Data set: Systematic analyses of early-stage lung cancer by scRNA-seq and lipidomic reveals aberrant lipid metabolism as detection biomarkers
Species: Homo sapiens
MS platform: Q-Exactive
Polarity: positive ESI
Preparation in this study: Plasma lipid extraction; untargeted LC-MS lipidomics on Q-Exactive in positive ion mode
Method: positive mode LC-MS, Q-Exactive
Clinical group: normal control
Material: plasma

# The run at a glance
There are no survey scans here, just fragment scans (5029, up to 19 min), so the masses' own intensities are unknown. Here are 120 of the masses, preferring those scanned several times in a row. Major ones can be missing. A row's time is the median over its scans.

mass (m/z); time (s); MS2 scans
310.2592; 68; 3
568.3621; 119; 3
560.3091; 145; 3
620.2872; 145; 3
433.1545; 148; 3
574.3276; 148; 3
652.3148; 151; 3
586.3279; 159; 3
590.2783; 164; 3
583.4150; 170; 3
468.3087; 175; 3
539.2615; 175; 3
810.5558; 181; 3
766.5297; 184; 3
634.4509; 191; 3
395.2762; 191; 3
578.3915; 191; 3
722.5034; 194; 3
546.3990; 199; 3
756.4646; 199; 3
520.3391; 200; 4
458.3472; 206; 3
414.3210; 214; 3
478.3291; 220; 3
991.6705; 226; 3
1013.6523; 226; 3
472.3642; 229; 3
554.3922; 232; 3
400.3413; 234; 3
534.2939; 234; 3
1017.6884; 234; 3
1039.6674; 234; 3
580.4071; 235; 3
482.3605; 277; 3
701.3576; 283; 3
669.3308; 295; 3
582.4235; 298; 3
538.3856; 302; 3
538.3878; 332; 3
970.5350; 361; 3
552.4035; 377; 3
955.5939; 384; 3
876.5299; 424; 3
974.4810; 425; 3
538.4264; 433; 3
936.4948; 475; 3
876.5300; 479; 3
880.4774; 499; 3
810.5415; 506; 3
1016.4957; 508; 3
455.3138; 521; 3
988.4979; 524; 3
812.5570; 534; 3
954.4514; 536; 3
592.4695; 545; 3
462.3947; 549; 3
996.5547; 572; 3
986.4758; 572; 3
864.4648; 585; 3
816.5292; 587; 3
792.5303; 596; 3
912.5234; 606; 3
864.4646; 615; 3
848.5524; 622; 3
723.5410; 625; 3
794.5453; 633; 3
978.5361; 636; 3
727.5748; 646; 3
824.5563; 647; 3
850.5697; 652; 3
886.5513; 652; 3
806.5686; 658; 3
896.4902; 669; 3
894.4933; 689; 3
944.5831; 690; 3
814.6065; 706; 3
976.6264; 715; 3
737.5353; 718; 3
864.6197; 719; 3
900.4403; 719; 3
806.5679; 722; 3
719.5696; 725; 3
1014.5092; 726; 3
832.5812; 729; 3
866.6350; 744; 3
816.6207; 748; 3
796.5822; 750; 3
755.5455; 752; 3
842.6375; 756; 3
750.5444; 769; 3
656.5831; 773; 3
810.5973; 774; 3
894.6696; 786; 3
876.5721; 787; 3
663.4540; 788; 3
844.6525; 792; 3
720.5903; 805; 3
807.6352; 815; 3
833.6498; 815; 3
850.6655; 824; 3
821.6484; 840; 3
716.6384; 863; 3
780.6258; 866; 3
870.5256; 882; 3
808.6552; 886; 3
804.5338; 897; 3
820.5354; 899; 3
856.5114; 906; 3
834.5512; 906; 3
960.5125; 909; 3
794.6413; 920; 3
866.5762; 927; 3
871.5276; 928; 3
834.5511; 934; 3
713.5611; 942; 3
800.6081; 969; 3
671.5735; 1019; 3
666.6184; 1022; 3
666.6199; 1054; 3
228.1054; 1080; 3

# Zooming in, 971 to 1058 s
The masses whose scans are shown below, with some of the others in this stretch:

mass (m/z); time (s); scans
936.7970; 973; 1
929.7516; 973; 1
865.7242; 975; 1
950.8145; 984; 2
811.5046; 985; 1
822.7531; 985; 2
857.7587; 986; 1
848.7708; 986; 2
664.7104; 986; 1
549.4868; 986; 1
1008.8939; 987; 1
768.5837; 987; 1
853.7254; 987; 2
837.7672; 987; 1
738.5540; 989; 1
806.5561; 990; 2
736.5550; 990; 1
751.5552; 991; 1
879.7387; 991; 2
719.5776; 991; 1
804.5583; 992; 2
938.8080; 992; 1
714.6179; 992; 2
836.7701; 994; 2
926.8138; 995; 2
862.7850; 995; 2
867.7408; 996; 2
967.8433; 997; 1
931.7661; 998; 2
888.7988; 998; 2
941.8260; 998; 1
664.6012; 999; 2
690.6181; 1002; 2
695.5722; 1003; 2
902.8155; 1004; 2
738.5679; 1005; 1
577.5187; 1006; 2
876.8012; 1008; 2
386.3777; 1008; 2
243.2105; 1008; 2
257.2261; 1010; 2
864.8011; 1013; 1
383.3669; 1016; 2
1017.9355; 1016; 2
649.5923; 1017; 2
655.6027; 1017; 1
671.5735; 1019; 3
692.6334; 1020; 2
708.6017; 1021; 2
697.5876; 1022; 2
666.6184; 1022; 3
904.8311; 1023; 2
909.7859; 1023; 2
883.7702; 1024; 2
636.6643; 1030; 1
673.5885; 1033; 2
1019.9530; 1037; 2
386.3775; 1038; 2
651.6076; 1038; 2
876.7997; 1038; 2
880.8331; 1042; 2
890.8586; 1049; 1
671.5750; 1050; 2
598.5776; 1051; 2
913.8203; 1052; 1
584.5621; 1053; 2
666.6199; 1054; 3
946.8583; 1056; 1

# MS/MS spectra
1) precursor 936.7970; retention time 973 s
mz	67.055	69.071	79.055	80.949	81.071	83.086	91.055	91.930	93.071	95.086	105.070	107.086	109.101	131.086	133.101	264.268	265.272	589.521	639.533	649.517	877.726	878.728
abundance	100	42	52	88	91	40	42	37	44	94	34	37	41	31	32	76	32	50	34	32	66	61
Composition C60H106NO6+; not identified further.
Peak formulas, by exact mass:
- 878.728 C56H96NO6+
- 877.726 C57H97O6+
- 649.517 C43H69O4+
- 639.533 C42H71O4+
- 589.521 C38H69O4+
- 264.268 C18H34N+
- 133.101 C10H13+
- 131.086 C10H11+
- 109.101 C8H13+
- 107.086 C8H11+
- 105.070 C8H9+
- 95.086 C7H11+
- 93.071 C7H9+
- 91.055 C7H7+
- 83.086 C6H11+
- 81.071 C6H9+
- 79.055 C6H7+
- 69.071 C5H9+
- 67.055 C5H7+

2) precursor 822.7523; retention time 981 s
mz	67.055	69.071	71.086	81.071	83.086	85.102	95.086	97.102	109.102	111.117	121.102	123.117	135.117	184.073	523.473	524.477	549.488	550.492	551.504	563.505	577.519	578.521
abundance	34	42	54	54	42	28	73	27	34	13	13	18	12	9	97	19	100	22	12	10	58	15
triacylglycerol; TG 48:1; C51H96O6; [M+NH4]+. Sum composition; the individual chains are not resolved.
Peak formulas, by exact mass:
- 577.519 C37H69O4+
- 563.505 C36H67O4+
- 551.504 C35H67O4+
- 549.488 C35H65O4+
- 523.473 C33H63O4+
- 135.117 C10H15+
- 123.117 C9H15+
- 121.102 C9H13+
- 111.117 C8H15+
- 109.102 C8H13+
- 97.102 C7H13+
- 95.086 C7H11+
- 85.102 C6H13+
- 83.086 C6H11+
- 81.071 C6H9+
- 71.086 C5H11+
- 69.071 C5H9+
- 67.055 C5H7+

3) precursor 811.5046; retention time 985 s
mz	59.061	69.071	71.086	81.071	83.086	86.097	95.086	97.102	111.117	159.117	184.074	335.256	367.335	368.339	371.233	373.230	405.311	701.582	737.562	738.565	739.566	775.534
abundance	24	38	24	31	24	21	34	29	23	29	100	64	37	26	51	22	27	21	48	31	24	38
Mass differences fit HCl to 775.534. Low-mass fragments fit 111.117 C8H15+, 97.102 C7H13+, 95.086 C7H11+, 86.097 C5H12N+, 83.086 C6H11+, 81.071 C6H9+, 71.086 C5H11+, 69.071 C5H9+, 59.061 C2H7N2+. Formula: undetermined. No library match.

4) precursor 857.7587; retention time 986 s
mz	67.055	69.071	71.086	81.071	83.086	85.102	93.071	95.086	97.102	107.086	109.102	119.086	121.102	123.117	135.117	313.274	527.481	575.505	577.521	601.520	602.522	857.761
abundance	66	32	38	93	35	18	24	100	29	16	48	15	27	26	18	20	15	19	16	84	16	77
Ion C55H101O6+, likely [M+H]+ of C55H100O6; structure open.
Peak formulas, by exact mass:
- 857.761 C55H101O6+ precursor
- 601.520 C39H69O4+
- 577.521 C37H69O4+
- 575.505 C37H67O4+
- 527.481 C36H63O2+
- 313.274 C19H37O3+
- 135.117 C10H15+
- 123.117 C9H15+
- 121.102 C9H13+
- 119.086 C9H11+
- 109.102 C8H13+
- 107.086 C8H11+
- 97.102 C7H13+
- 95.086 C7H11+
- 93.071 C7H9+
- 85.102 C6H13+
- 83.086 C6H11+
- 81.071 C6H9+
- 71.086 C5H11+
- 69.071 C5H9+
- 67.055 C5H7+

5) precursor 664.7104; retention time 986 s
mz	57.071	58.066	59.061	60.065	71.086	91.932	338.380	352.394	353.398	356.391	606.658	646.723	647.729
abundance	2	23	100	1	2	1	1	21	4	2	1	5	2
Low-mass fragments fit 59.061 C2H7N2+, 58.066 C3H8N+. Ranked ion formulas (unconfirmed): C43H90N3O+ 0.17. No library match.

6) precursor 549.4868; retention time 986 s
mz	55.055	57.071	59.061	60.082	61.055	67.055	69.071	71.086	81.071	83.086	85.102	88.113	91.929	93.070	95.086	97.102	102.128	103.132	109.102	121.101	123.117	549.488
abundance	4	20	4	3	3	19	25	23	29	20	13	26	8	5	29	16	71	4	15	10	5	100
Composition C35H65O4+; not identified further. Likely class: Glycerolipids.
Peak formulas, by exact mass:
- 549.488 C35H65O4+ precursor
- 123.117 C9H15+
- 121.101 C9H13+
- 109.102 C8H13+
- 97.102 C7H13+
- 95.086 C7H11+
- 93.070 C7H9+
- 85.102 C6H13+
- 83.086 C6H11+
- 81.071 C6H9+
- 71.086 C5H11+
- 69.071 C5H9+
- 67.055 C5H7+
- 57.071 C4H9+
- 55.055 C4H7+

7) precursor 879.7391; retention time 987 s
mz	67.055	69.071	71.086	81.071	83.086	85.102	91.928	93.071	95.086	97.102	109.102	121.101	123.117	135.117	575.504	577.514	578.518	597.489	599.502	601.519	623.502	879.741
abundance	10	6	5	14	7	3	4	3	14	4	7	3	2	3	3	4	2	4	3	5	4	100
Ion C55H100NaO6+, likely [M+Na]+ of C55H100O6; structure open. Likely class: Glycerolipids.
Peak formulas, by exact mass:
- 879.741 C55H100NaO6+ precursor
- 623.502 C39H68NaO4+
- 577.514 C35H70NaO4+
- 135.117 C10H15+
- 123.117 C9H15+
- 121.101 C9H13+
- 109.102 C8H13+
- 97.102 C7H13+
- 95.086 C7H11+
- 93.071 C7H9+
- 85.102 C6H13+
- 83.086 C6H11+
- 81.071 C6H9+
- 71.086 C5H11+
- 69.071 C5H9+
- 67.055 C5H7+

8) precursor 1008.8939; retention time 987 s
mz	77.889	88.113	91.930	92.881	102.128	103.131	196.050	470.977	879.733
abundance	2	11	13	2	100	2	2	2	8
Composition C65H118NO6+; not identified further. Likely class: Glycerolipids.

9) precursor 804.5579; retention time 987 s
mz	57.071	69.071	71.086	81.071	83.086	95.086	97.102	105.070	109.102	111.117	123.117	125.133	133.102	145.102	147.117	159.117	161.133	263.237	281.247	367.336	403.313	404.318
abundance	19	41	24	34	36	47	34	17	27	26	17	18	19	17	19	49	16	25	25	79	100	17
Low-mass fragments fit 125.133 C9H17+, 111.117 C8H15+, 109.102 C8H13+, 105.070 C8H9+, 97.102 C7H13+, 95.086 C7H11+, 83.086 C6H11+, 81.071 C6H9+, 71.086 C5H11+, 69.071 C5H9+, 57.071 C4H9+. Formula: undetermined. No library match.

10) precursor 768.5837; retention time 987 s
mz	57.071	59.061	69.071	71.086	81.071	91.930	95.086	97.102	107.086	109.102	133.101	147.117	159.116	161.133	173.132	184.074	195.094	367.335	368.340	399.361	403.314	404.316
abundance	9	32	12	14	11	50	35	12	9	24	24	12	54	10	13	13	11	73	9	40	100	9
Ion formula probably C40H82NO12+. This spectrum alone may not be enough to confirm it.
Peak formulas, by exact mass:
- 399.361 C28H47O+
- 367.335 C27H43+
- 173.132 C13H17+
- 161.133 C12H17+
- 159.116 C12H15+
- 147.117 C11H15+
- 133.101 C10H13+
- 109.102 C8H13+
- 107.086 C8H11+
- 97.102 C7H13+
- 95.086 C7H11+
- 81.071 C6H9+
- 71.086 C5H11+
- 69.071 C5H9+
- 57.071 C4H9+

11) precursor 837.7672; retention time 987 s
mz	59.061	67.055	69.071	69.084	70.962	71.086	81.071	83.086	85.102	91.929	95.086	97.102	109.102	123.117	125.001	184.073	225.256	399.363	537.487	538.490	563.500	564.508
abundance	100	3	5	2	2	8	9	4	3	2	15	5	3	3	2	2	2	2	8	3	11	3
Ion formula probably C52H102NO6+. What was isolated is the M+1 isotope of that ion.

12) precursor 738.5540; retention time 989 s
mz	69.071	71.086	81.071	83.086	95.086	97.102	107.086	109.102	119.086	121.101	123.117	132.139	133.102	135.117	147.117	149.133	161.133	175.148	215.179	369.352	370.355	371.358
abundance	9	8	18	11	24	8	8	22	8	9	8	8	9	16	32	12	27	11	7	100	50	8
Low-mass fragments fit 133.102 C10H13+, 132.139 C7H18NO+, 119.086 C9H11+, 109.102 C8H13+, 107.086 C8H11+, 97.102 C7H13+, 95.086 C7H11+, 83.086 C6H11+, 81.071 C6H9+, 71.086 C5H11+, 69.071 C5H9+. Formula: undetermined. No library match.

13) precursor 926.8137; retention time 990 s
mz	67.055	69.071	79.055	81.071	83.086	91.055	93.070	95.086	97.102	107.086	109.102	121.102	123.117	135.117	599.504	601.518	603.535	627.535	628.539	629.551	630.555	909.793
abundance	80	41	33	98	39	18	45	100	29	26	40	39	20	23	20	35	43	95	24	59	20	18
triacylglycerol; TG 56:5; C59H104O6; [M+NH4]+.
Peak formulas, by exact mass:
- 909.793 C59H105O6+
- 629.551 C41H73O4+
- 627.535 C41H71O4+
- 603.535 C39H71O4+
- 601.518 C39H69O4+
- 599.504 C39H67O4+
- 135.117 C10H15+
- 123.117 C9H15+
- 121.102 C9H13+
- 109.102 C8H13+
- 107.086 C8H11+
- 97.102 C7H13+
- 95.086 C7H11+
- 93.070 C7H9+
- 91.055 C7H7+
- 83.086 C6H11+
- 81.071 C6H9+
- 79.055 C6H7+
- 69.071 C5H9+
- 67.055 C5H7+

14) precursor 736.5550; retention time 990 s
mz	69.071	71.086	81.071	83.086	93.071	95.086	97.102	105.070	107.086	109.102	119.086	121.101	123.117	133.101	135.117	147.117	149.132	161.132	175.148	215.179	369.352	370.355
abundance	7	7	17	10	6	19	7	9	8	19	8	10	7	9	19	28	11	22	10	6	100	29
Low-mass fragments fit 109.102 C8H13+, 107.086 C8H11+, 105.070 C8H9+, 97.102 C7H13+, 95.086 C7H11+, 93.071 C7H9+, 83.086 C6H11+, 81.071 C6H9+, 71.086 C5H11+, 69.071 C5H9+. Formula: undetermined. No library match.

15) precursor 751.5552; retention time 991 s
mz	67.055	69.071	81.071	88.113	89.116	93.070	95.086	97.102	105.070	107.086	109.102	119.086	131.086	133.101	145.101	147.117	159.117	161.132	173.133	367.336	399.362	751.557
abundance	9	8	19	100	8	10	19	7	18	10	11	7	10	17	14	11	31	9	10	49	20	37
Low-mass fragments fit 109.102 C8H13+, 107.086 C8H11+, 105.070 C8H9+, 97.102 C7H13+, 95.086 C7H11+, 93.070 C7H9+, 88.113 C5H14N+, 81.071 C6H9+, 69.071 C5H9+, 67.055 C5H7+. Formula: undetermined. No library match.

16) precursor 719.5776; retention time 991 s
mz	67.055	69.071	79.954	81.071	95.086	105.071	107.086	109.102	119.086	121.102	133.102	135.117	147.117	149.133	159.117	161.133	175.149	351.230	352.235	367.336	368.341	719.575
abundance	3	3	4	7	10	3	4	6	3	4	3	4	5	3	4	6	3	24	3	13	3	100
Likely the lipid CE 22:6 (C49H76O2, [M+Na]+).
Peak formulas, by exact mass:
- 719.575 C49H76NaO2+ precursor
- 351.230 C22H32NaO2+
- 175.149 C13H19+
- 161.133 C12H17+
- 159.117 C12H15+
- 149.133 C11H17+
- 147.117 C11H15+
- 135.117 C10H15+
- 133.102 C10H13+
- 121.102 C9H13+
- 119.086 C9H11+
- 109.102 C8H13+
- 107.086 C8H11+
- 105.071 C8H9+
- 95.086 C7H11+
- 81.071 C6H9+
- 69.071 C5H9+
- 67.055 C5H7+

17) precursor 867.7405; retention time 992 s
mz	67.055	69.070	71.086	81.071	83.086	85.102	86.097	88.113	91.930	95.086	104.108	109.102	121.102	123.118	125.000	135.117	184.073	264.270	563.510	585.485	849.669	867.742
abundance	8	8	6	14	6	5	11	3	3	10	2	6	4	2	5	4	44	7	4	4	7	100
Low-mass fragments fit 135.117 C10H15+, 123.118 C9H15+, 121.102 C9H13+, 109.102 C8H13+, 104.108 C5H14NO+, 95.086 C7H11+, 88.113 C5H14N+, 86.097 C5H12N+, 85.102 C6H13+, 83.086 C6H11+, 81.071 C6H9+, 71.086 C5H11+, 69.070 C5H9+, 67.055 C5H7+. Formula: undetermined. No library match.

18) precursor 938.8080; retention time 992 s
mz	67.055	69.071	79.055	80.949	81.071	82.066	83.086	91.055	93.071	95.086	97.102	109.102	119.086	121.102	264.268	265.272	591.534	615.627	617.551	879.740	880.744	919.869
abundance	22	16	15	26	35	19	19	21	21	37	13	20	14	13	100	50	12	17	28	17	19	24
Ion formula probably C60H108NO6+.
Peak formulas, by exact mass:
- 880.744 C56H98NO6+
- 879.740 C57H99O6+
- 617.551 C40H73O4+
- 591.534 C38H71O4+
- 264.268 C18H34N+
- 121.102 C9H13+
- 119.086 C9H11+
- 109.102 C8H13+
- 97.102 C7H13+
- 95.086 C7H11+
- 93.071 C7H9+
- 91.055 C7H7+
- 83.086 C6H11+
- 81.071 C6H9+
- 79.055 C6H7+
- 69.071 C5H9+
- 67.055 C5H7+

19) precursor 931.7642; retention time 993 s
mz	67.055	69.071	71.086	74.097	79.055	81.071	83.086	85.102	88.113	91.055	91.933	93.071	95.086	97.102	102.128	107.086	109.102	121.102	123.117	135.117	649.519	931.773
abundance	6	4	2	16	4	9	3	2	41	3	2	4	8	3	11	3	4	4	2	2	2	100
Comes out with scan 13, and the two masses fit one molecule, C59H104O6, as [M+NH4]+ there and [M+Na]+ here. That would make the ion C59H104NaO6+.

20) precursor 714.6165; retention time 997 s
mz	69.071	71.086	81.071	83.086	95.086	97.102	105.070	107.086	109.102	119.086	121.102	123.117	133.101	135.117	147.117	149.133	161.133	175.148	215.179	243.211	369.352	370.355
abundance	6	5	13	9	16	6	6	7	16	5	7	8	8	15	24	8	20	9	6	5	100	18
Comes out with scan 16, and together they fit one molecule, C49H76O2, as [M+Na]+ there and [M+NH4]+ here. CE 22:6, C49H76O2, [M+NH4]+; cholesteryl ester by its class-specific fragments.
Peak formulas, by exact mass:
- 369.352 C27H45+
- 243.211 C18H27+
- 215.179 C16H23+
- 175.148 C13H19+
- 161.133 C12H17+
- 149.133 C11H17+
- 147.117 C11H15+
- 135.117 C10H15+
- 133.101 C10H13+
- 123.117 C9H15+
- 121.102 C9H13+
- 119.086 C9H11+
- 109.102 C8H13+
- 107.086 C8H11+
- 105.070 C8H9+
- 97.102 C7H13+
- 95.086 C7H11+
- 83.086 C6H11+
- 81.071 C6H9+
- 71.086 C5H11+
- 69.071 C5H9+

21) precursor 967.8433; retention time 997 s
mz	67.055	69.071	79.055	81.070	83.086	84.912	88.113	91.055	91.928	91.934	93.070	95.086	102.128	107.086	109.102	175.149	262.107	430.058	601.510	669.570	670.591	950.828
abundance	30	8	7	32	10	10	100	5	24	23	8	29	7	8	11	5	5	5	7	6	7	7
Composition C61H111N2O6+; not identified further. This ion alone may not settle the call.
Peak formulas, by exact mass:
- 950.828 C61H108NO6+
- 262.107 C14H16NO4+
- 175.149 C13H19+
- 109.102 C8H13+
- 107.086 C8H11+
- 102.128 C6H16N+
- 95.086 C7H11+
- 93.070 C7H9+
- 91.055 C7H7+
- 88.113 C5H14N+
- 83.086 C6H11+
- 81.070 C6H9+
- 79.055 C6H7+
- 69.071 C5H9+
- 67.055 C5H7+

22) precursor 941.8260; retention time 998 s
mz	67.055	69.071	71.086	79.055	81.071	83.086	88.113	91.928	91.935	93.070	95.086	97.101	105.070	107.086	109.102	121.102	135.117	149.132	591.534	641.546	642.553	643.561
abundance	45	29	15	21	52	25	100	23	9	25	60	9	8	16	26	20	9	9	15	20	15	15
Composition C59H109N2O6+; not identified further. This ion alone may not settle the call.
Peak formulas, by exact mass:
- 643.561 C37H75N2O6+
- 642.553 C41H72NO4+
- 641.546 C37H73N2O6+
- 149.132 C11H17+
- 135.117 C10H15+
- 121.102 C9H13+
- 109.102 C8H13+
- 107.086 C8H11+
- 105.070 C8H9+
- 97.101 C7H13+
- 95.086 C7H11+
- 93.070 C7H9+
- 88.113 C5H14N+
- 83.086 C6H11+
- 81.071 C6H9+
- 79.055 C6H7+
- 71.086 C5H11+
- 69.071 C5H9+
- 67.055 C5H7+

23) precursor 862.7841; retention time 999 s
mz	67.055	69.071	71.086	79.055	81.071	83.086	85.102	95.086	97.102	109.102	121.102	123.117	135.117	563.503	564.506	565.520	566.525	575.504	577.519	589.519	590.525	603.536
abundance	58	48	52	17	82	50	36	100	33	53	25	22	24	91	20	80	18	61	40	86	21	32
Composition C54H104NO6+; not identified further. Likely class: Glycerolipids.
Peak formulas, by exact mass:
- 603.536 C39H71O4+
- 589.519 C38H69O4+
- 577.519 C37H69O4+
- 575.504 C37H67O4+
- 565.520 C36H69O4+
- 563.503 C36H67O4+
- 135.117 C10H15+
- 123.117 C9H15+
- 121.102 C9H13+
- 109.102 C8H13+
- 97.102 C7H13+
- 95.086 C7H11+
- 85.102 C6H13+
- 83.086 C6H11+
- 81.071 C6H9+
- 79.055 C6H7+
- 71.086 C5H11+
- 69.071 C5H9+
- 67.055 C5H7+

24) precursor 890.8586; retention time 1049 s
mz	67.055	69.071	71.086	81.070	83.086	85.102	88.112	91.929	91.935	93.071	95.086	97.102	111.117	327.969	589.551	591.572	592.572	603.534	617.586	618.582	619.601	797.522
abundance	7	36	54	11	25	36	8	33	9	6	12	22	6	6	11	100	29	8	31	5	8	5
Composition C57H112NO5+; not identified further. Likely class: Glycerolipids.
Peak formulas, by exact mass:
- 619.601 C41H79O3+
- 618.582 C40H76NO3+
- 617.586 C41H77O3+
- 592.572 C38H74NO3+
- 591.572 C39H75O3+
- 111.117 C8H15+
- 97.102 C7H13+
- 95.086 C7H11+
- 93.071 C7H9+
- 85.102 C6H13+
- 83.086 C6H11+
- 81.070 C6H9+
- 71.086 C5H11+
- 69.071 C5H9+
- 67.055 C5H7+

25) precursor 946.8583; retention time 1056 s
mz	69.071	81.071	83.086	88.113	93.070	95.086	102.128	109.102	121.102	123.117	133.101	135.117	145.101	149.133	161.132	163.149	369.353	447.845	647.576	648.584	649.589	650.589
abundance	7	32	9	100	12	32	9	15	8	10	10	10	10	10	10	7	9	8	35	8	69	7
Low-mass fragments fit 163.149 C12H19+, 149.133 C11H17+, 123.117 C9H15+, 121.102 C9H13+, 109.102 C8H13+, 102.128 C6H16N+, 95.086 C7H11+, 93.070 C7H9+, 88.113 C5H14N+, 83.086 C6H11+, 81.071 C6H9+, 69.071 C5H9+. Formula: undetermined. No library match.

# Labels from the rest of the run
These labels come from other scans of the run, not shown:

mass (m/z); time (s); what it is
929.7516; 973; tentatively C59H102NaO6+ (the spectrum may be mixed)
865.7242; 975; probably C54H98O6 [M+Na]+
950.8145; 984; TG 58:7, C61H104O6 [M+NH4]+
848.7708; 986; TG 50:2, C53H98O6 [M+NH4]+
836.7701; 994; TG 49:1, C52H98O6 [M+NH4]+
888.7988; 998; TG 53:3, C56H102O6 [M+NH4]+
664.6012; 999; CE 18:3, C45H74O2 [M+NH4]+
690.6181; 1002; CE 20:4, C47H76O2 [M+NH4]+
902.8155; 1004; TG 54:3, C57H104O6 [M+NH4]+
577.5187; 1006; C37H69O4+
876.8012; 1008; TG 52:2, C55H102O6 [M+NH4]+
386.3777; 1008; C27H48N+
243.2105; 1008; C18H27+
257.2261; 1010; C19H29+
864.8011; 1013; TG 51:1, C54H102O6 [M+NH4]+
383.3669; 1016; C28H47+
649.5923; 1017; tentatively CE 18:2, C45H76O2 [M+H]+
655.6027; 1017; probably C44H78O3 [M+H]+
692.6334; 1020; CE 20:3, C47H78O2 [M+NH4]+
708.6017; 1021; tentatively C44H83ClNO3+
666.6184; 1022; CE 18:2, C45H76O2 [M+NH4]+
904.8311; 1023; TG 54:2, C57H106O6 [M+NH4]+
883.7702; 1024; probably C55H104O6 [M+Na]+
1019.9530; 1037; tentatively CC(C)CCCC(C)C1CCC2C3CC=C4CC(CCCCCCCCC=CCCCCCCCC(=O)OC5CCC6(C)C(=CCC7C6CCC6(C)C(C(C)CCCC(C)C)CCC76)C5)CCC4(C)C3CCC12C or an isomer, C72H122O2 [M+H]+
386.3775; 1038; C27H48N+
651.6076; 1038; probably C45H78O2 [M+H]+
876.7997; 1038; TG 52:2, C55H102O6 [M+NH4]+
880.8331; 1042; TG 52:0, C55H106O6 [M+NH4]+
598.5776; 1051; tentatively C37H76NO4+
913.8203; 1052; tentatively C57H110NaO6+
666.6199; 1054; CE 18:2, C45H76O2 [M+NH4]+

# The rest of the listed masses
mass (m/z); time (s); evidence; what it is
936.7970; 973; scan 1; C60H106NO6+
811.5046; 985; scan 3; unknown
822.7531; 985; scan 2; TG 48:1, C51H96O6 [M+NH4]+
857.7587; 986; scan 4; probably C55H100O6 [M+H]+
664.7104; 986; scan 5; unknown
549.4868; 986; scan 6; C35H65O4+
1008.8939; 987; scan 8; C65H118NO6+
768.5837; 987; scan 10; tentatively C40H82NO12+
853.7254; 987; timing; probably [M+Na]+ of the molecule that gives 848.7708 (TG 50:2)
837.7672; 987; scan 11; perhaps an isotope peak of C52H102NO6+
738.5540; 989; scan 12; unknown
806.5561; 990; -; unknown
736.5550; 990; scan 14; unknown
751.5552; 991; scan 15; unknown
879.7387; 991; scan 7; probably C55H100O6 [M+Na]+
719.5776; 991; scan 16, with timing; probably [M+Na]+ of the molecule that gives 714.6179 (CE 22:6)
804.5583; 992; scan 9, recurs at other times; unknown (perhaps background, or a peak's tail)
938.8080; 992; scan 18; tentatively C60H108NO6+
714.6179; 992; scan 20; CE 22:6, C49H76O2 [M+NH4]+
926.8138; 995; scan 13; TG 56:5, C59H104O6 [M+NH4]+
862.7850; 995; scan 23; C54H104NO6+
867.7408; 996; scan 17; unknown
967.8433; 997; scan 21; probably C61H111N2O6+
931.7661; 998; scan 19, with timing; probably [M+Na]+ of the molecule that gives 926.8138 (TG 56:5)
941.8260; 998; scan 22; probably C59H109N2O6+
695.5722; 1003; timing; probably [M+Na]+ of the molecule that gives 690.6181 (CE 20:4)
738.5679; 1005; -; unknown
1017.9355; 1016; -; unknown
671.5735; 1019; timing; probably [M+Na]+ of the molecule that gives 666.6184 (CE 18:2)
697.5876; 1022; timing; probably [M+Na]+ of the molecule that gives 692.6334 (CE 20:3)
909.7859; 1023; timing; probably [M+Na]+ of the molecule that gives 904.8311 (TG 54:2)
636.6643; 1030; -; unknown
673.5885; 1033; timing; probably [M+Na]+ of the molecule that gives 651.6076 (C45H78O2)
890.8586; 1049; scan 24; C57H112NO5+
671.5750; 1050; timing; probably [M+Na]+ of the molecule that gives 666.6199 (CE 18:2)
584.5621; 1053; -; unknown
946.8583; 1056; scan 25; unknown

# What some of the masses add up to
- At 986 s, 2 masses probably come from one molecule, TG 50:2 (C53H98O6): 848.7708 [M+NH4]+ and 853.7254 [M+Na]+.
- At 992 s, 2 masses probably come from one molecule, CE 22:6 (C49H76O2): 714.6179 [M+NH4]+ and 719.5776 [M+Na]+.
- At 995 s, 2 masses probably come from one molecule, TG 56:5 (C59H104O6): 926.8138 [M+NH4]+ and 931.7661 [M+Na]+.
- At 1002 s, 2 masses probably come from one molecule, CE 20:4 (C47H76O2): 690.6181 [M+NH4]+ and 695.5722 [M+Na]+.
- At 1020 s, 2 masses probably come from one molecule, CE 20:3 (C47H78O2): 692.6334 [M+NH4]+ and 697.5876 [M+Na]+.
- At 1022 s, 2 masses probably come from one molecule, CE 18:2 (C45H76O2): 666.6184 [M+NH4]+ and 671.5735 [M+Na]+.
- At 1023 s, 2 masses probably come from one molecule, TG 54:2 (C57H106O6): 904.8311 [M+NH4]+ and 909.7859 [M+Na]+.
- At 1038 s, 2 masses probably come from one molecule, C45H78O2: 651.6076 [M+H]+ and 673.5885 [M+Na]+.
- At 1054 s, 2 masses probably come from one molecule, CE 18:2 (C45H76O2): 666.6199 [M+NH4]+ and 671.5750 [M+Na]+.